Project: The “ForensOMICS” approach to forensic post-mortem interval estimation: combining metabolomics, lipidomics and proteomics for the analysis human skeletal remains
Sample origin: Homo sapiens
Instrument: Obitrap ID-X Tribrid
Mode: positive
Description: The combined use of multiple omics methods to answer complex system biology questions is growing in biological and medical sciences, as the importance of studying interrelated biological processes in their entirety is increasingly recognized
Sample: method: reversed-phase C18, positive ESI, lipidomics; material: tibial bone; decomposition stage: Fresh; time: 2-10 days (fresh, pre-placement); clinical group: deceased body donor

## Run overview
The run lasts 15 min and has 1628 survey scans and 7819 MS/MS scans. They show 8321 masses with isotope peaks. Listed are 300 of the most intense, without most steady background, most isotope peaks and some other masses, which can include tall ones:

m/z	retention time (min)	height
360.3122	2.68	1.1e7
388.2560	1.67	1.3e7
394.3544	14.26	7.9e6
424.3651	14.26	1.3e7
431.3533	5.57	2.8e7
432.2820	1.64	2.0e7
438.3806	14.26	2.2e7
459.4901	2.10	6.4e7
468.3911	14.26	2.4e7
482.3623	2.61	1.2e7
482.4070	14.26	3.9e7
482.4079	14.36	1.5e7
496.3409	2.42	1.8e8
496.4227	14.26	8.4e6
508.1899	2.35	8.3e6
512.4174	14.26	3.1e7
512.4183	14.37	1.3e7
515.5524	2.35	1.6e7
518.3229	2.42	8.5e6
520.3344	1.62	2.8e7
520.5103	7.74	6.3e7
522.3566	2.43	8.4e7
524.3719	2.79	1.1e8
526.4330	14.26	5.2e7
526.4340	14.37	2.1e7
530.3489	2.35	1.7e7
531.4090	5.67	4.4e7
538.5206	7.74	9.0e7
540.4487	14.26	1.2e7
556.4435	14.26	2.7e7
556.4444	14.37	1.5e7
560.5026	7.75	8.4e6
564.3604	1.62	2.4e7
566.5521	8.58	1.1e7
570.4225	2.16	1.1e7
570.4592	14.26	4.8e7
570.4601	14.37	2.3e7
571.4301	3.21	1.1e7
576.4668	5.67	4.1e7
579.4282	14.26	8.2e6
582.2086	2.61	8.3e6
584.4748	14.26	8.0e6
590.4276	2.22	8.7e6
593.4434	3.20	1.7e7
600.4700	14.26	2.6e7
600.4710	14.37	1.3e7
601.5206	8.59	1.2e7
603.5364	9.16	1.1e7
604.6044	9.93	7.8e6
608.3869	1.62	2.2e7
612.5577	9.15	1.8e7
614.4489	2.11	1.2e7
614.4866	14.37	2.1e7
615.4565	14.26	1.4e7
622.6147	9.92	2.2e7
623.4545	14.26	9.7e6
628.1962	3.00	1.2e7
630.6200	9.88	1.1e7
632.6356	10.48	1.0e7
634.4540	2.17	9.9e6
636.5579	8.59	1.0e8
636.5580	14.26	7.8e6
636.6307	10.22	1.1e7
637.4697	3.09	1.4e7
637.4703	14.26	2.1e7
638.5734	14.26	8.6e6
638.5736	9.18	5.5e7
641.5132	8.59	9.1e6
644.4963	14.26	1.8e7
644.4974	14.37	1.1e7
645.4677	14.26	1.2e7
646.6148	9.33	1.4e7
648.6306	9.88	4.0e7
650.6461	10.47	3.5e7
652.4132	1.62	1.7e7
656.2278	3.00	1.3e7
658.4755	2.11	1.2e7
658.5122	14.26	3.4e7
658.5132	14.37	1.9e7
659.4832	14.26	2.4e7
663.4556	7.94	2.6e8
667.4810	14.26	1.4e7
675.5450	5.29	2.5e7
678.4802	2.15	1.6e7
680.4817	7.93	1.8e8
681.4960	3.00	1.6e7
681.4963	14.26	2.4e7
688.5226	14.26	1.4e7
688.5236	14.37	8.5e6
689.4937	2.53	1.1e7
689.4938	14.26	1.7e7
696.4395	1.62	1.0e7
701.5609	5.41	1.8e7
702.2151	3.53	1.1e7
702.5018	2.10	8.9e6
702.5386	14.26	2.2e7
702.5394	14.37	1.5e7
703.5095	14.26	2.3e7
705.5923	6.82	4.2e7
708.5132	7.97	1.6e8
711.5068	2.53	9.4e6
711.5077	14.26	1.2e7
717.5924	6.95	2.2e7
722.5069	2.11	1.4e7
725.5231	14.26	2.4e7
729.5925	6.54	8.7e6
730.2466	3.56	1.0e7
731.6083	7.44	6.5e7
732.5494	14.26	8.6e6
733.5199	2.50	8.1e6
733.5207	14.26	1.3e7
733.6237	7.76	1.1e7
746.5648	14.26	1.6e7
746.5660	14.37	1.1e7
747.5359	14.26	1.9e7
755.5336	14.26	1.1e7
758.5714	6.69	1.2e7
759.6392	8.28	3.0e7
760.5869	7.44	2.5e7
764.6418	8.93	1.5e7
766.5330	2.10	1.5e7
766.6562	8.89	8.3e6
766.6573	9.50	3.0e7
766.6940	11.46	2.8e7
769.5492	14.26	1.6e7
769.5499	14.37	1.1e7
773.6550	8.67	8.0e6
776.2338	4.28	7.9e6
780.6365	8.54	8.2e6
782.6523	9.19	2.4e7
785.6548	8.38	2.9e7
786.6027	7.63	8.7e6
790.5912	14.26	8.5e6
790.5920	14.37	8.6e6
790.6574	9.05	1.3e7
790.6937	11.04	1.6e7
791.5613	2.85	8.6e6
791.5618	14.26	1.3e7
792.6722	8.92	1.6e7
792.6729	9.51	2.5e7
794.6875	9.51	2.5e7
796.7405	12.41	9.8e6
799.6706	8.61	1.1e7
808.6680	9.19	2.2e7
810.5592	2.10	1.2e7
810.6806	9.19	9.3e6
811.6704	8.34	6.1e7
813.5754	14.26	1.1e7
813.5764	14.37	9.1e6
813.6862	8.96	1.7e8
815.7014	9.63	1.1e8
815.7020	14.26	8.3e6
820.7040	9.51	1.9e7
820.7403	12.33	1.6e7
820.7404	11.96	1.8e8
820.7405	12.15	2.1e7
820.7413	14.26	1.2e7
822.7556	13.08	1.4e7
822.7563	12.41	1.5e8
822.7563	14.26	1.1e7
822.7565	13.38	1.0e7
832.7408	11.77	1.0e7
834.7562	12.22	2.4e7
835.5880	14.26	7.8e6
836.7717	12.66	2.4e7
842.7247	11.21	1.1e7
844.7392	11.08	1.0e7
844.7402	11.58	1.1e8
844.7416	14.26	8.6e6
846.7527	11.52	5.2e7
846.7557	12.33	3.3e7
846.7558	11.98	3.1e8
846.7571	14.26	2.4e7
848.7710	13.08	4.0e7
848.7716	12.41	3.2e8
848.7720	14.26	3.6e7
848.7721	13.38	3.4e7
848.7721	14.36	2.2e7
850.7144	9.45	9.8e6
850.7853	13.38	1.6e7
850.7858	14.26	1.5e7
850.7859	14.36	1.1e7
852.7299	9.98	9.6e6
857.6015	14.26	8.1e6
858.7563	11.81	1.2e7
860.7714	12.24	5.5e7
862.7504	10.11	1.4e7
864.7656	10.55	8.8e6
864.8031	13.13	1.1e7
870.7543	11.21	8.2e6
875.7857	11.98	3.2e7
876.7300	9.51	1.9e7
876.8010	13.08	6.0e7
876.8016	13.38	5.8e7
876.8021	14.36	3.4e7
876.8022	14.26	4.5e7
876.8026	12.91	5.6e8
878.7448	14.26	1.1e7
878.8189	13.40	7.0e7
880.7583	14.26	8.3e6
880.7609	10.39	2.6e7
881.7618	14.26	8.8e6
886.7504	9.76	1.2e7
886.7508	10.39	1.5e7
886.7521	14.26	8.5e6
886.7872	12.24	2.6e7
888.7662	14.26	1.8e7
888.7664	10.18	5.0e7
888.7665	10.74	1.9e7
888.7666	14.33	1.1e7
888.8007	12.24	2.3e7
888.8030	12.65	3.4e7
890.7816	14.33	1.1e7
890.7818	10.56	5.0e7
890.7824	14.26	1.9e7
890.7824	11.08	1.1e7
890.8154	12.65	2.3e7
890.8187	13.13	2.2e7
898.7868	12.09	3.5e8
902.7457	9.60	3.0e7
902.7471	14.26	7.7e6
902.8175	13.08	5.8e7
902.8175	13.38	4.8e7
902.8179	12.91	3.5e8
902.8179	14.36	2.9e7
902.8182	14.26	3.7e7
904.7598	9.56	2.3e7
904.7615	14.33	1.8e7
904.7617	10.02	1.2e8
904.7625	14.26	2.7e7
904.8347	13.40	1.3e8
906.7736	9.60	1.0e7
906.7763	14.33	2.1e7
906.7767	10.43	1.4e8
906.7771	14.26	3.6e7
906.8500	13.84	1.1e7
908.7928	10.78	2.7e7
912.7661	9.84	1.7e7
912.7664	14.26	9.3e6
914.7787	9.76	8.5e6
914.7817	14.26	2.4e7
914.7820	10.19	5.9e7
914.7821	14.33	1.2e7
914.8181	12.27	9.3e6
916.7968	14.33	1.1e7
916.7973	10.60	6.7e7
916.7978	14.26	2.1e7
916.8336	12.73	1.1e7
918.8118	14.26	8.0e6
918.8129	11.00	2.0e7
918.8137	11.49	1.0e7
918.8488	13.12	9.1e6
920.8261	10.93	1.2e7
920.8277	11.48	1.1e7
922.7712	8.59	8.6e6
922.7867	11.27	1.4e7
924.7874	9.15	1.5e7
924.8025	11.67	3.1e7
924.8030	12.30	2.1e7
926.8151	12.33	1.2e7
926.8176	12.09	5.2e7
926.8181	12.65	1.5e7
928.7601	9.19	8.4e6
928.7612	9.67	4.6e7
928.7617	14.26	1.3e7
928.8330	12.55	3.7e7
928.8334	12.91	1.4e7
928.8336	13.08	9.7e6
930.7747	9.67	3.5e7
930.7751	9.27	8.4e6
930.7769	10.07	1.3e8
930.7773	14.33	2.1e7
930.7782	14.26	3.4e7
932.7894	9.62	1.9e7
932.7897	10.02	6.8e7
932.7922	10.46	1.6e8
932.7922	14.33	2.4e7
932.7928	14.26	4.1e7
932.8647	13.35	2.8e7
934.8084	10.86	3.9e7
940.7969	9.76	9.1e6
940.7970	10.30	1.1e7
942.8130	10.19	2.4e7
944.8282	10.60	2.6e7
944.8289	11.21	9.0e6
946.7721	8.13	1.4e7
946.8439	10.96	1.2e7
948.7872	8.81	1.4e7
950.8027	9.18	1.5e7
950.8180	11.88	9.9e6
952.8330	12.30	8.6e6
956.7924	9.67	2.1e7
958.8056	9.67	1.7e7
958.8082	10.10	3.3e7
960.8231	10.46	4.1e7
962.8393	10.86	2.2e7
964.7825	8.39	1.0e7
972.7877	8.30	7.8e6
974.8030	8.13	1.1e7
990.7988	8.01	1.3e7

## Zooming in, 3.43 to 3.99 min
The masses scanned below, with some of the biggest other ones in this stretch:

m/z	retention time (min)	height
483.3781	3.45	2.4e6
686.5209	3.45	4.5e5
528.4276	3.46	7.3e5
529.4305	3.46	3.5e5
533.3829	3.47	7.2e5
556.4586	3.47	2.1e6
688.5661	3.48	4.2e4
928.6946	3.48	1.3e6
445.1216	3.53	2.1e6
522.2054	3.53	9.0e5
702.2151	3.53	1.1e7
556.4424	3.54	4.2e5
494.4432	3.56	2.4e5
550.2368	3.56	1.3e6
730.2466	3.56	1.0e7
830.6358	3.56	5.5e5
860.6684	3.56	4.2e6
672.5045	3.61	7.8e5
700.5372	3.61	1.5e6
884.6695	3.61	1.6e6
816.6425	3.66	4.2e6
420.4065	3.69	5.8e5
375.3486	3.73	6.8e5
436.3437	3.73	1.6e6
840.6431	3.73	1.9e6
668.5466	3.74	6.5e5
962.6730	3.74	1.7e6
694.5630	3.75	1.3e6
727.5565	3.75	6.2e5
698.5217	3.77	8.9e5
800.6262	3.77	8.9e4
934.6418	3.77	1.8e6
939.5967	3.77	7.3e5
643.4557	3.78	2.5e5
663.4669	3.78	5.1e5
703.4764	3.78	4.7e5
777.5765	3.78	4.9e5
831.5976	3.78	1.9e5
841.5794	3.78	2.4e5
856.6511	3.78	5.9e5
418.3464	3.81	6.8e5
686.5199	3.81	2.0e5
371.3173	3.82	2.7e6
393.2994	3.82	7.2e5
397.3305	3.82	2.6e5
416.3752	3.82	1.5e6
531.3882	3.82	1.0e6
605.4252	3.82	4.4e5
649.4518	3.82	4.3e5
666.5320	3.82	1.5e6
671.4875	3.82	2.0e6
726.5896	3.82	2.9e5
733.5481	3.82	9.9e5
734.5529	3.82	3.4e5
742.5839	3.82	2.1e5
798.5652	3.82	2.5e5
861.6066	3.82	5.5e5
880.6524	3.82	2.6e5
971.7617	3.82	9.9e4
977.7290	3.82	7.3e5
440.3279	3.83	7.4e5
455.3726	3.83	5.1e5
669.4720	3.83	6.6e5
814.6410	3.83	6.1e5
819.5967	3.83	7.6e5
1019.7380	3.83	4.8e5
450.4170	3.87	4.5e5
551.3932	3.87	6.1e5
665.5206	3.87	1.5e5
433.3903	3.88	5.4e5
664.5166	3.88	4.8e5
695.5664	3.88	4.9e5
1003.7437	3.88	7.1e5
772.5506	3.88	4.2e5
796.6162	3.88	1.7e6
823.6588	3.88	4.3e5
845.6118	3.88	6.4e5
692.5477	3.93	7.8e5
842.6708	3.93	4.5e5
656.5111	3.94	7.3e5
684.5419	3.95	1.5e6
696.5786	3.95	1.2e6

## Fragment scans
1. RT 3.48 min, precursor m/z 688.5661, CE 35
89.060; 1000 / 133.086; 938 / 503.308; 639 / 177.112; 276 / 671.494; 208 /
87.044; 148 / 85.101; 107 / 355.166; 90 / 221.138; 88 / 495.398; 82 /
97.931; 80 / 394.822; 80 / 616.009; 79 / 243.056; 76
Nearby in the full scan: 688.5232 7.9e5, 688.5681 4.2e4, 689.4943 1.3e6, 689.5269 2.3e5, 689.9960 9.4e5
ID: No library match. No formula scored well. Small ions: 89.060 C4H9O2+, 87.044 C4H7O2+, 85.101 C6H13+. Commonly read as 89.060 (polyethylene glycol unit), though other structures fit. The spectrum may be mixed.

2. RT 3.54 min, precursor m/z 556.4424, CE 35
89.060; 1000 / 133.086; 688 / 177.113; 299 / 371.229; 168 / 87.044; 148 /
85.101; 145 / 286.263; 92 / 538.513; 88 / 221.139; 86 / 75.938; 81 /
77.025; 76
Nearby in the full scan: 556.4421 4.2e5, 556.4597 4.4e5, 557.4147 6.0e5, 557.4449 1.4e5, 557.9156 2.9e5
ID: Assigned product ions: 177.113 C8H17O4+, 89.060 C4H9O2+. [M+NH4]+ of C28H58O9; a weak lead is Octaethylene glycol monododecyl ether, CCCCCCCCCCCCOCCOCCOCCOCCOCCOCCOCCOCCO or something close to it. (p = 0.52) Class: Organooxygen compounds. The spectrum may be mixed.
Chance of each structure for C28H58O9 [M+NH4]+: 42% Octaethylene glycol monododecyl ether, CCCCCCCCCCCCOCCOCCOCCOCCOCCOCCOCCOCCO; 58% not listed

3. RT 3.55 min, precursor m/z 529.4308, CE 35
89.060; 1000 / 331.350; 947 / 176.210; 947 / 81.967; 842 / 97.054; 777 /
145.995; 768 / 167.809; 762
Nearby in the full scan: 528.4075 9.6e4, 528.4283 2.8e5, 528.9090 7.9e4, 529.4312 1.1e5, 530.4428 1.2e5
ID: The ion is C30H58NO6+. The selected precursor is its M+1 isotope peak. The spectrum may be mixed.

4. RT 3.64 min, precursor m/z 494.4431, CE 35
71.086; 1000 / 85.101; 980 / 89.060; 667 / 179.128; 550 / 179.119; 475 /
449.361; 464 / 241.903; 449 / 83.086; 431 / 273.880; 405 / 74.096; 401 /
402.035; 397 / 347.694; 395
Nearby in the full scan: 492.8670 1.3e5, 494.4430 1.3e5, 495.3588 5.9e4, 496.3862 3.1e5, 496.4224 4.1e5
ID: Ion formula probably C27H60NO6+. This spectrum alone may not be enough to confirm it. (p = 0.57)

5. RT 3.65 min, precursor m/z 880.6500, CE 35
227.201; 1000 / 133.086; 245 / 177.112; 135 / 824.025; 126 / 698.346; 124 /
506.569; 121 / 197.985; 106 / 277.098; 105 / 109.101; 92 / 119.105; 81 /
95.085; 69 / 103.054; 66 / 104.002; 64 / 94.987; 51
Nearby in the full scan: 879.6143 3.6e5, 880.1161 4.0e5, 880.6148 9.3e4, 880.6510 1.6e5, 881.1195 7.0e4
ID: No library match. No formula scored well. Small ions: 109.101 C8H13+, 103.054 C8H7+, 95.085 C7H11+. The spectrum may be mixed.

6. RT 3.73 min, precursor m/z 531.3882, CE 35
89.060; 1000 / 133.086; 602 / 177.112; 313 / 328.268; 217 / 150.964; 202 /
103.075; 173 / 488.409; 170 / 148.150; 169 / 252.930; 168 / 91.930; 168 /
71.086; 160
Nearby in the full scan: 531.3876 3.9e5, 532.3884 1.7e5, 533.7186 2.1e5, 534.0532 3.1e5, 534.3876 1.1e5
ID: Assigned ions: 103.075 C5H11O2+, 71.086 C5H11+. Ion formula probably C27H56NaO8+. (p = 0.56)

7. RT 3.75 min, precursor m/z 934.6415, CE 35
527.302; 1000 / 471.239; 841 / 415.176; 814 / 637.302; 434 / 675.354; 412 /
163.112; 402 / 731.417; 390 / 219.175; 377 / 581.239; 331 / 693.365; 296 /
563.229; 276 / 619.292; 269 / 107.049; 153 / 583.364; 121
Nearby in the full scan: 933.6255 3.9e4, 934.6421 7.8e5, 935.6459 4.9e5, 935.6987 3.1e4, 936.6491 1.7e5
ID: [M+NH4]+ of C56H84O10; a weak lead is CC(C)(C)c1cc(CCC(=O)OCC(CO)(COC(=O)CCc2cc(C(C)(C)C)c(O)c(C(C)(C)C)c2)COC(=O)CCc2cc(C(C)(C)C)c(O)c(C(C)(C)C)c2)cc(C(C)(C)C)c1O or something close to it. (p = 0.51).
Chance of each structure for C56H84O10 [M+NH4]+: 40% CC(C)(C)c1cc(CCC(=O)OCC(CO)(COC(=O)CCc2cc(C(C)(C)C)c(O)c(C(C)(C)C)c2)COC(=O)CCc2cc(C(C)(C)C)c(O)c(C(C)(C)C)c2)cc(C(C)(C)C)c1O; 60% not listed

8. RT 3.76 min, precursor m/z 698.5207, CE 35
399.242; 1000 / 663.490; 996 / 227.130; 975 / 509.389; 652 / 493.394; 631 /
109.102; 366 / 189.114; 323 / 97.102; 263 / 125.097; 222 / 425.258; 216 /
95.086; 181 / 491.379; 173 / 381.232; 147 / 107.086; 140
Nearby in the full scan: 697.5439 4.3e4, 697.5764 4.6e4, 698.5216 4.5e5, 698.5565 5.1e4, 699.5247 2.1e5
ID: Assigned product ions: 125.097 C8H13O+, 109.102 C8H13+, 107.086 C8H11+, 97.102 C7H13+, 95.086 C7H11+. Ion formula probably C39H72NO9+.

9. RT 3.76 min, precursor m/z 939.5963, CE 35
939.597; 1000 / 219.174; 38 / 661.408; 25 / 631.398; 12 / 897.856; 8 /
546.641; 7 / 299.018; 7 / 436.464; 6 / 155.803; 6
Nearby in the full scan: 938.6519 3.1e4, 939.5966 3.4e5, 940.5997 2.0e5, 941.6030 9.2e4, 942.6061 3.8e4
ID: Comes out with scan 7, and the two masses fit one molecule, C56H84O10, as [M+NH4]+ there and [M+Na]+ here. Tentatively CC(C)(C)c1cc(CCC(=O)OCC(CO)(COC(=O)CCc2cc(C(C)(C)C)c(O)c(C(C)(C)C)c2)COC(=O)CCc2cc(C(C)(C)C)c(O)c(C(C)(C)C)c2)cc(C(C)(C)C)c1O (C56H84O10, [M+Na]+). (p = 0.69).
Chance of each structure for C56H84O10 [M+Na]+: 69% CC(C)(C)c1cc(CCC(=O)OCC(CO)(COC(=O)CCc2cc(C(C)(C)C)c(O)c(C(C)(C)C)c2)COC(=O)CCc2cc(C(C)(C)C)c(O)c(C(C)(C)C)c2)cc(C(C)(C)C)c1O; 31% not listed

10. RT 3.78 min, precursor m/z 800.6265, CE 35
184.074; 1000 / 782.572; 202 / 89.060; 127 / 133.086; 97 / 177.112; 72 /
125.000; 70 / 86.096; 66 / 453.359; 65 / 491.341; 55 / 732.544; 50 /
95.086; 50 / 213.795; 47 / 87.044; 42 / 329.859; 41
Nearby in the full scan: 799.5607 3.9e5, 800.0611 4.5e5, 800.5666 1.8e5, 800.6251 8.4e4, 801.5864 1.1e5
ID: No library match. No formula scored well. Small ions: 89.060 C4H9O2+, 86.096 C5H12N+. The spectrum may be mixed.

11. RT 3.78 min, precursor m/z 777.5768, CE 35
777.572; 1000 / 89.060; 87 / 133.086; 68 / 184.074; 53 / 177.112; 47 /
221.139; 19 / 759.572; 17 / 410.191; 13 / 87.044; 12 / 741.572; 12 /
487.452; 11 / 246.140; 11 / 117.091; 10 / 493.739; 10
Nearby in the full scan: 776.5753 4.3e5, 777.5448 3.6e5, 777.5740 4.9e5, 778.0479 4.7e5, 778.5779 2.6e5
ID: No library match. No formula scored well. Small ions: 117.091 C6H13O2+, 89.060 C4H9O2+, 87.044 C4H7O2+. Commonly read as 89.060 (polyethylene glycol unit), though other structures fit. The spectrum may be mixed.

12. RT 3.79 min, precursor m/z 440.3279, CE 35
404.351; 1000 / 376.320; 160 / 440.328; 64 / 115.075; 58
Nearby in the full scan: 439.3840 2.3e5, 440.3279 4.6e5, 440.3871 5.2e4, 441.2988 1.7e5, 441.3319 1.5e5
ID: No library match. No formula scored well. Precursor loses HCl to 404.351. Small ions: 115.075 C6H11O2+.

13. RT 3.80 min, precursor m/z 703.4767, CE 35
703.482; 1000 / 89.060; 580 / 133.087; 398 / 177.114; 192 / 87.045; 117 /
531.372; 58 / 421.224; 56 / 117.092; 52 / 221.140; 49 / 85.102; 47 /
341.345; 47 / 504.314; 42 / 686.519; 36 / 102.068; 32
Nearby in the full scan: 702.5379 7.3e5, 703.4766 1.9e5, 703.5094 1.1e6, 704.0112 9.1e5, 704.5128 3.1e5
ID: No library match. No formula scored well. Small ions: 117.092 C6H13O2+, 89.060 C4H9O2+, 87.045 C4H7O2+, 85.102 C6H13+. Commonly read as 89.060 (polyethylene glycol unit), though other structures fit. The spectrum may be mixed.

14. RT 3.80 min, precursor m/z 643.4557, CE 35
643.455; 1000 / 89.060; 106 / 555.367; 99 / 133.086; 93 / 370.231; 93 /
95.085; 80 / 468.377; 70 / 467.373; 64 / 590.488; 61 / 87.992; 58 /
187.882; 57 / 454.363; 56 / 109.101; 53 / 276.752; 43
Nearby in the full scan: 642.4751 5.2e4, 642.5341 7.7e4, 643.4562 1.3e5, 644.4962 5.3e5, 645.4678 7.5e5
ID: Ion formula probably C37H64NaO7+. This ion alone may not settle the call. (p = 0.61)

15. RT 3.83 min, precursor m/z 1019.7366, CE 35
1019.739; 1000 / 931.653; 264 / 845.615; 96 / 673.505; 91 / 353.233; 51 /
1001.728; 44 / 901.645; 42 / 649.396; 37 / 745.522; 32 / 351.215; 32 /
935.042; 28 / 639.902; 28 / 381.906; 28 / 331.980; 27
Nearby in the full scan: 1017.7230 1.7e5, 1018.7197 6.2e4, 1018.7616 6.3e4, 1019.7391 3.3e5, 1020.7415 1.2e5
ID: Ion formula probably C58H105N2O8P2+. This ion alone may not settle the call.

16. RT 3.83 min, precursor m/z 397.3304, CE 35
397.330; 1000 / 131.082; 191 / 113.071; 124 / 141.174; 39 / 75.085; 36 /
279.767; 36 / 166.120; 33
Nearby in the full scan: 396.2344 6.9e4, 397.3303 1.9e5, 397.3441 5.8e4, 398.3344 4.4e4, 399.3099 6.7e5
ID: Ion formula probably C22H46NaO4+. This ion alone may not settle the call.

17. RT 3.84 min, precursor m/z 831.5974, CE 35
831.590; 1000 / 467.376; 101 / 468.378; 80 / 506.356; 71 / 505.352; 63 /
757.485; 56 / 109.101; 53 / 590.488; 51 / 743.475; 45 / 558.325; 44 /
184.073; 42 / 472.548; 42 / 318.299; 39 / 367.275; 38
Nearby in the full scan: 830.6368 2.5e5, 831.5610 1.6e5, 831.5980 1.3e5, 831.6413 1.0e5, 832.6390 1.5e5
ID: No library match. No formula scored well. Small ions: 109.101 C8H13+. The spectrum may be mixed.

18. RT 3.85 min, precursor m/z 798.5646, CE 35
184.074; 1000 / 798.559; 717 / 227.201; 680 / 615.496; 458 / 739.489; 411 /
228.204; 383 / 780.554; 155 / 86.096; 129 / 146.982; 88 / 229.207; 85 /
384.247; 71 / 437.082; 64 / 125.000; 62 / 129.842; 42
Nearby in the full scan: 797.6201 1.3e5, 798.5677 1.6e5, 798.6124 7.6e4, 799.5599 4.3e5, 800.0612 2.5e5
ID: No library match. No formula scored well. Precursor loses H2O to 780.554, C3H9N to 739.489. Small ions: 86.096 C5H12N+.

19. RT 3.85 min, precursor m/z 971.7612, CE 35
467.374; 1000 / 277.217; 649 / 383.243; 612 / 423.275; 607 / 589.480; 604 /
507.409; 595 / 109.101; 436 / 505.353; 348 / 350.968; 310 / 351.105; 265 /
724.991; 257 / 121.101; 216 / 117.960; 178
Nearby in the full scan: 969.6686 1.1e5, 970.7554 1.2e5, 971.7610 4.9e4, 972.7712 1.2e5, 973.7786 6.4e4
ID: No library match. No formula scored well. Small ions: 121.101 C9H13+, 109.101 C8H13+.

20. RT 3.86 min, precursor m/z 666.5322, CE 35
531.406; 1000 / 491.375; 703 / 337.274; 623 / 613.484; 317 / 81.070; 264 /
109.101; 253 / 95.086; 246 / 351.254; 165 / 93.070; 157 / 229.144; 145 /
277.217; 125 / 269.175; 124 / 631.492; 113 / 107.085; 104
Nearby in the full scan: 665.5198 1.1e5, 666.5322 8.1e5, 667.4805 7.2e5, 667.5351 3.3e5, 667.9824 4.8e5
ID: Peaks explained: 491.375 C30H51O5+, 337.274 C21H37O3+. Ion formula probably C39H72NO7+. (p = 0.69)

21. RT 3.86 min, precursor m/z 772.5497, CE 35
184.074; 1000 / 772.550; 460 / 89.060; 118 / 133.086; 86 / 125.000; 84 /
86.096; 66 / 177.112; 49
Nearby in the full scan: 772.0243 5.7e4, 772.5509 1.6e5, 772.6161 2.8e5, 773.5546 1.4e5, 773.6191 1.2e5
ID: Likely the lipid PC 34:3;O (C42H78NO9P, [M+H]+). (p = 0.83) The spectrum may be mixed.

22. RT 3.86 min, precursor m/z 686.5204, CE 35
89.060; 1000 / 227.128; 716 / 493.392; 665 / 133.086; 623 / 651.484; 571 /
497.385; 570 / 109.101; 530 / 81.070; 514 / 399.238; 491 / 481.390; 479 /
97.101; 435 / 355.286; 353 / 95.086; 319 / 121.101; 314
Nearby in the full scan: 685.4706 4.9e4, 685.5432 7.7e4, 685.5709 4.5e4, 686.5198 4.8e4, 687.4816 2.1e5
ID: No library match. Formula candidates: C38H72NO9+ 0.58. Under C38H72NO9+: peaks explained: 651.484 C38H67O8+, 497.385 C29H53O6+, 227.128 C12H19O4+. Precursor loses H2O + NH3 to 651.484. The spectrum may be mixed.

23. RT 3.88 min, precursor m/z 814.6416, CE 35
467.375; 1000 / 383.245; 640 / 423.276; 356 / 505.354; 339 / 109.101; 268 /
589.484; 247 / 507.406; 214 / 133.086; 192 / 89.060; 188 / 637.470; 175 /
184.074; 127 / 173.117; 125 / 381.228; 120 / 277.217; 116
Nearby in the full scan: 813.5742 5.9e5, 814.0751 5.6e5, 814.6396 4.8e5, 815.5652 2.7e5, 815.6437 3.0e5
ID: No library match. No formula scored well. Small ions: 173.117 C9H17O3+, 109.101 C8H13+, 89.060 C4H9O2+. Commonly read as 89.060 (polyethylene glycol unit), though other structures fit. The spectrum may be mixed.

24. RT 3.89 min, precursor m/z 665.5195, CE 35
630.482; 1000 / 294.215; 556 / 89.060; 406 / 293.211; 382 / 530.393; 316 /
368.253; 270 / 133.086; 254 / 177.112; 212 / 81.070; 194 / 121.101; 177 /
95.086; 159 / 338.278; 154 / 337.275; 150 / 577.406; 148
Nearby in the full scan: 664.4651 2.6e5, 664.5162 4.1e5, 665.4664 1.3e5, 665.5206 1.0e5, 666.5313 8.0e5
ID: Ion formula probably C37H69N4O6+. A better scan would help confirm this. (p = 0.84) The spectrum may be mixed.

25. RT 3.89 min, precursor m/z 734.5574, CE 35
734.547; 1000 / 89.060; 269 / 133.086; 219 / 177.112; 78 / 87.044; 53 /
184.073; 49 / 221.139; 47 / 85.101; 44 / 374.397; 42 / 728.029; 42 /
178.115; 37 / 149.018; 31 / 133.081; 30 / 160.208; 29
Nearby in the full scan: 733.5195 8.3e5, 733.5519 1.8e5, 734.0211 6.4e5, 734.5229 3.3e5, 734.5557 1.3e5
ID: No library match. No formula scored well. Small ions: 89.060 C4H9O2+, 87.044 C4H7O2+, 85.101 C6H13+. Commonly read as 89.060 (polyethylene glycol unit), though other structures fit. The spectrum may be mixed.

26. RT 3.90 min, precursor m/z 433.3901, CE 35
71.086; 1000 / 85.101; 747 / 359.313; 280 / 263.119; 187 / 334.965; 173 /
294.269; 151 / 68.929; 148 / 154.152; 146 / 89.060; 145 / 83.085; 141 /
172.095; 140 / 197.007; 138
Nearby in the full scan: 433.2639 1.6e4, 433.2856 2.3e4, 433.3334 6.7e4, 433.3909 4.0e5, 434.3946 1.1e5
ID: Ion formula probably C25H53O5+. A better scan would help confirm this. (p = 0.72).
Chance of each structure for C25H52O5 [M+H]+: 11% 2-[2-[2-(2-heptadecoxyethoxy)ethoxy]ethoxy]ethanol, CCCCCCCCCCCCCCCCCOCCOCCOCCOCCO; 4% 1-[2-[2-[2-(2-pentoxyethoxy)ethoxy]ethoxy]ethoxy]dodecane, CCCCCCCCCCCCOCCOCCOCCOCCOCCCCC; 85% not listed

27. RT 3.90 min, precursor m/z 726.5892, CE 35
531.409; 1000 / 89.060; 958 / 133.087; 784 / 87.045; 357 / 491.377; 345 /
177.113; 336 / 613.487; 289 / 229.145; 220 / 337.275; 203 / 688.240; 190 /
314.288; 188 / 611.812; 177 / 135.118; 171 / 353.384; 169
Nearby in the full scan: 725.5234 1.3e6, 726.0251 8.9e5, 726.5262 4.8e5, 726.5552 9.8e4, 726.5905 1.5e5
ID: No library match. No formula scored well. Small ions: 89.060 C4H9O2+, 87.045 C4H7O2+. Commonly read as 89.060 (polyethylene glycol unit), though other structures fit. The spectrum may be mixed.

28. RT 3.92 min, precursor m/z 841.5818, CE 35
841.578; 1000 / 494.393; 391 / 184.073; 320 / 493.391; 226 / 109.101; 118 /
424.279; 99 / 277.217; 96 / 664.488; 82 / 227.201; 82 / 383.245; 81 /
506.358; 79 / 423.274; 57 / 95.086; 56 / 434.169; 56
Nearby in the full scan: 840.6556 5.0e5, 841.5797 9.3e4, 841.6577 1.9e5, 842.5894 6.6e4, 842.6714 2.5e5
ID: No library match. No formula scored well. Small ions: 109.101 C8H13+, 95.086 C7H11+. The spectrum may be mixed.

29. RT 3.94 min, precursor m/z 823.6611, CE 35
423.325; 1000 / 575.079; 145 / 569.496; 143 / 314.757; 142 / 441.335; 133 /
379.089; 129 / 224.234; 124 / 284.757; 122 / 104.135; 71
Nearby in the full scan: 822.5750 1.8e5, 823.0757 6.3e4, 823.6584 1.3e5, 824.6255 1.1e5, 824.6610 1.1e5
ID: Ion formula probably C54H88NaO4+. A better scan would help confirm this. (p = 0.80)

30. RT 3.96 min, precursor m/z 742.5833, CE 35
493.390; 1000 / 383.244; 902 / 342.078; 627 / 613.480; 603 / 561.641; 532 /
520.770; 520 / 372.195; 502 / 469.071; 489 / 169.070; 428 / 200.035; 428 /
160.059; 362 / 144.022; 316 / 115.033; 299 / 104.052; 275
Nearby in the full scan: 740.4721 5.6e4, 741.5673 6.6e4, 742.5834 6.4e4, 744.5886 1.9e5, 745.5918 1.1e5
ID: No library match. No formula scored well.

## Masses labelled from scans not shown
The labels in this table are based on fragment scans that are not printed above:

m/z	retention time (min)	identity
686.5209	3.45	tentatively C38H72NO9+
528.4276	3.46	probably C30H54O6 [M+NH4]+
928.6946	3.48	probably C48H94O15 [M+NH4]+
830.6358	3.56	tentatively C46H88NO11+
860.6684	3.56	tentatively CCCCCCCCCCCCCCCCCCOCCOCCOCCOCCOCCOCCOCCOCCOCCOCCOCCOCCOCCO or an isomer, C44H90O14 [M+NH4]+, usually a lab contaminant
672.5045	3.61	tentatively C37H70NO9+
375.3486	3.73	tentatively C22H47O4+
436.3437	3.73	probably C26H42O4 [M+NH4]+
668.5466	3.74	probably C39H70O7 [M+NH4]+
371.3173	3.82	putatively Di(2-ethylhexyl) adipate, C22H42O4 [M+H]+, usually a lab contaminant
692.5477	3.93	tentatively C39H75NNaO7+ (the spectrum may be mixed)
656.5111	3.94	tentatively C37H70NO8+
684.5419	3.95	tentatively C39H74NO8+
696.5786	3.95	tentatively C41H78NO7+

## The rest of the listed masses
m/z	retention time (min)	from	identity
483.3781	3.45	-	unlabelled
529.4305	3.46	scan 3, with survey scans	probably an isotope peak of 528.4276
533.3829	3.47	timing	probably [M+Na]+ of the molecule that gives 528.4276 (C30H54O6)
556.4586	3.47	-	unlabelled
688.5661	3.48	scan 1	unlabelled
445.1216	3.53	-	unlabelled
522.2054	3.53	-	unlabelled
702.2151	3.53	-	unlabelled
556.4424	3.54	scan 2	tentatively Octaethylene glycol monododecyl ether or an isomer, C28H58O9 [M+NH4]+ (the spectrum may be mixed), usually a lab contaminant
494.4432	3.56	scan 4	tentatively C27H60NO6+
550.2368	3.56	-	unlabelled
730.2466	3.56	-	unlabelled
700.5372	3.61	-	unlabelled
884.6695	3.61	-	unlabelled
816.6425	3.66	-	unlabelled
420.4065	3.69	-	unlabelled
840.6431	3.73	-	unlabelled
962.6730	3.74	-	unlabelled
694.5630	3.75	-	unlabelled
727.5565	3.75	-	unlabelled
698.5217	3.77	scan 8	tentatively C39H72NO9+
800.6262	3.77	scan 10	unlabelled
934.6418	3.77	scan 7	tentatively CC(C)(C)c1cc(CCC(=O)OCC(CO)(COC(=O)CCc2cc(C(C)(C)C)c(O)c(C(C)(C)C)c2)COC(=O)CCc2cc(C(C)(C)C)c(O)c(C(C)(C)C)c2)cc(C(C)(C)C)c1O or an isomer, C56H84O10 [M+NH4]+, usually a lab contaminant
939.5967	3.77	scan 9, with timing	probably [M+Na]+ of the molecule that gives 934.6418 (C56H84O10), usually a lab contaminant
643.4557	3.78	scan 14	tentatively C37H64NaO7+
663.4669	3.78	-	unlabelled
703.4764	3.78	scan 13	unlabelled
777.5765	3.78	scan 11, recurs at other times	unlabelled (perhaps background, or a peak's tail)
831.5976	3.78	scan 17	unlabelled
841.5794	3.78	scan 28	unlabelled
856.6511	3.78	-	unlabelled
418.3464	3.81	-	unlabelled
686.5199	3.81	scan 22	unlabelled
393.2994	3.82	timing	probably [M+Na]+ of the molecule that gives 371.3173 (putatively Di(2-ethylhexyl) adipate), usually a lab contaminant
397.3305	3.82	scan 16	tentatively C22H46NaO4+
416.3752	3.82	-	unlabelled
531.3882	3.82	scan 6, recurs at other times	tentatively C27H56NaO8+ (perhaps background, or a peak's tail)
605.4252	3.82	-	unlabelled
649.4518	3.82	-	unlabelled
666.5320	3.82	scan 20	tentatively C39H72NO7+
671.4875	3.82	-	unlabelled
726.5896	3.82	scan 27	unlabelled
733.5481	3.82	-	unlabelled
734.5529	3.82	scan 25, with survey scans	probably an isotope peak of 733.5481
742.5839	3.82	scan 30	unlabelled
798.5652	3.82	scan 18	unlabelled
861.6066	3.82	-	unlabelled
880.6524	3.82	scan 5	unlabelled
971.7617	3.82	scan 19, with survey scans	probably an isotope peak of 970.7561
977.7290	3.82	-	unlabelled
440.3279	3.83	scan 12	unlabelled
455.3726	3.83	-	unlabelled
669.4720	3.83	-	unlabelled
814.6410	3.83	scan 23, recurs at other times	unlabelled (perhaps background, or a peak's tail)
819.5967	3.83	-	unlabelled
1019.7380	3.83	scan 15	tentatively C58H105N2O8P2+
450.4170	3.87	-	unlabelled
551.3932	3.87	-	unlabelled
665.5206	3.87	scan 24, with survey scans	probably an isotope peak of 664.5166, and not the ion that its scan alone suggests
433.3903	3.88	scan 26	tentatively C25H53O5+
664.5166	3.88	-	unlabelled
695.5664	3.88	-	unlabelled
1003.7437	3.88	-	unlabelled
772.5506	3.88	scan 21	likely PC 34:3;O, C42H78NO9P [M+H]+ (the spectrum may be mixed)
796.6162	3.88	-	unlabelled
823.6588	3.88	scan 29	tentatively C54H88NaO4+
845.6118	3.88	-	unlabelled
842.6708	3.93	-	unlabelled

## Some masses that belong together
- At 3.46 min, 2 masses probably come from one molecule, C30H54O6: 528.4276 [M+NH4]+ and 533.3829 [M+Na]+.
- At 3.77 min, 2 masses probably come from one molecule, tentatively CC(C)(C)c1cc(CCC(=O)OCC(CO)(COC(=O)CCc2cc(C(C)(C)C)c(O)c(C(C)(C)C)c2)COC(=O)CCc2cc(C(C)(C)C)c(O)c(C(C)(C)C)c2)cc(C(C)(C)C)c1O or an isomer (C56H84O10), usually a lab contaminant: 934.6418 [M+NH4]+ and 939.5967 [M+Na]+.
- At 3.82 min, 2 masses probably come from one molecule, putatively Di(2-ethylhexyl) adipate (C22H42O4), usually a lab contaminant: 371.3173 [M+H]+ and 393.2994 [M+Na]+.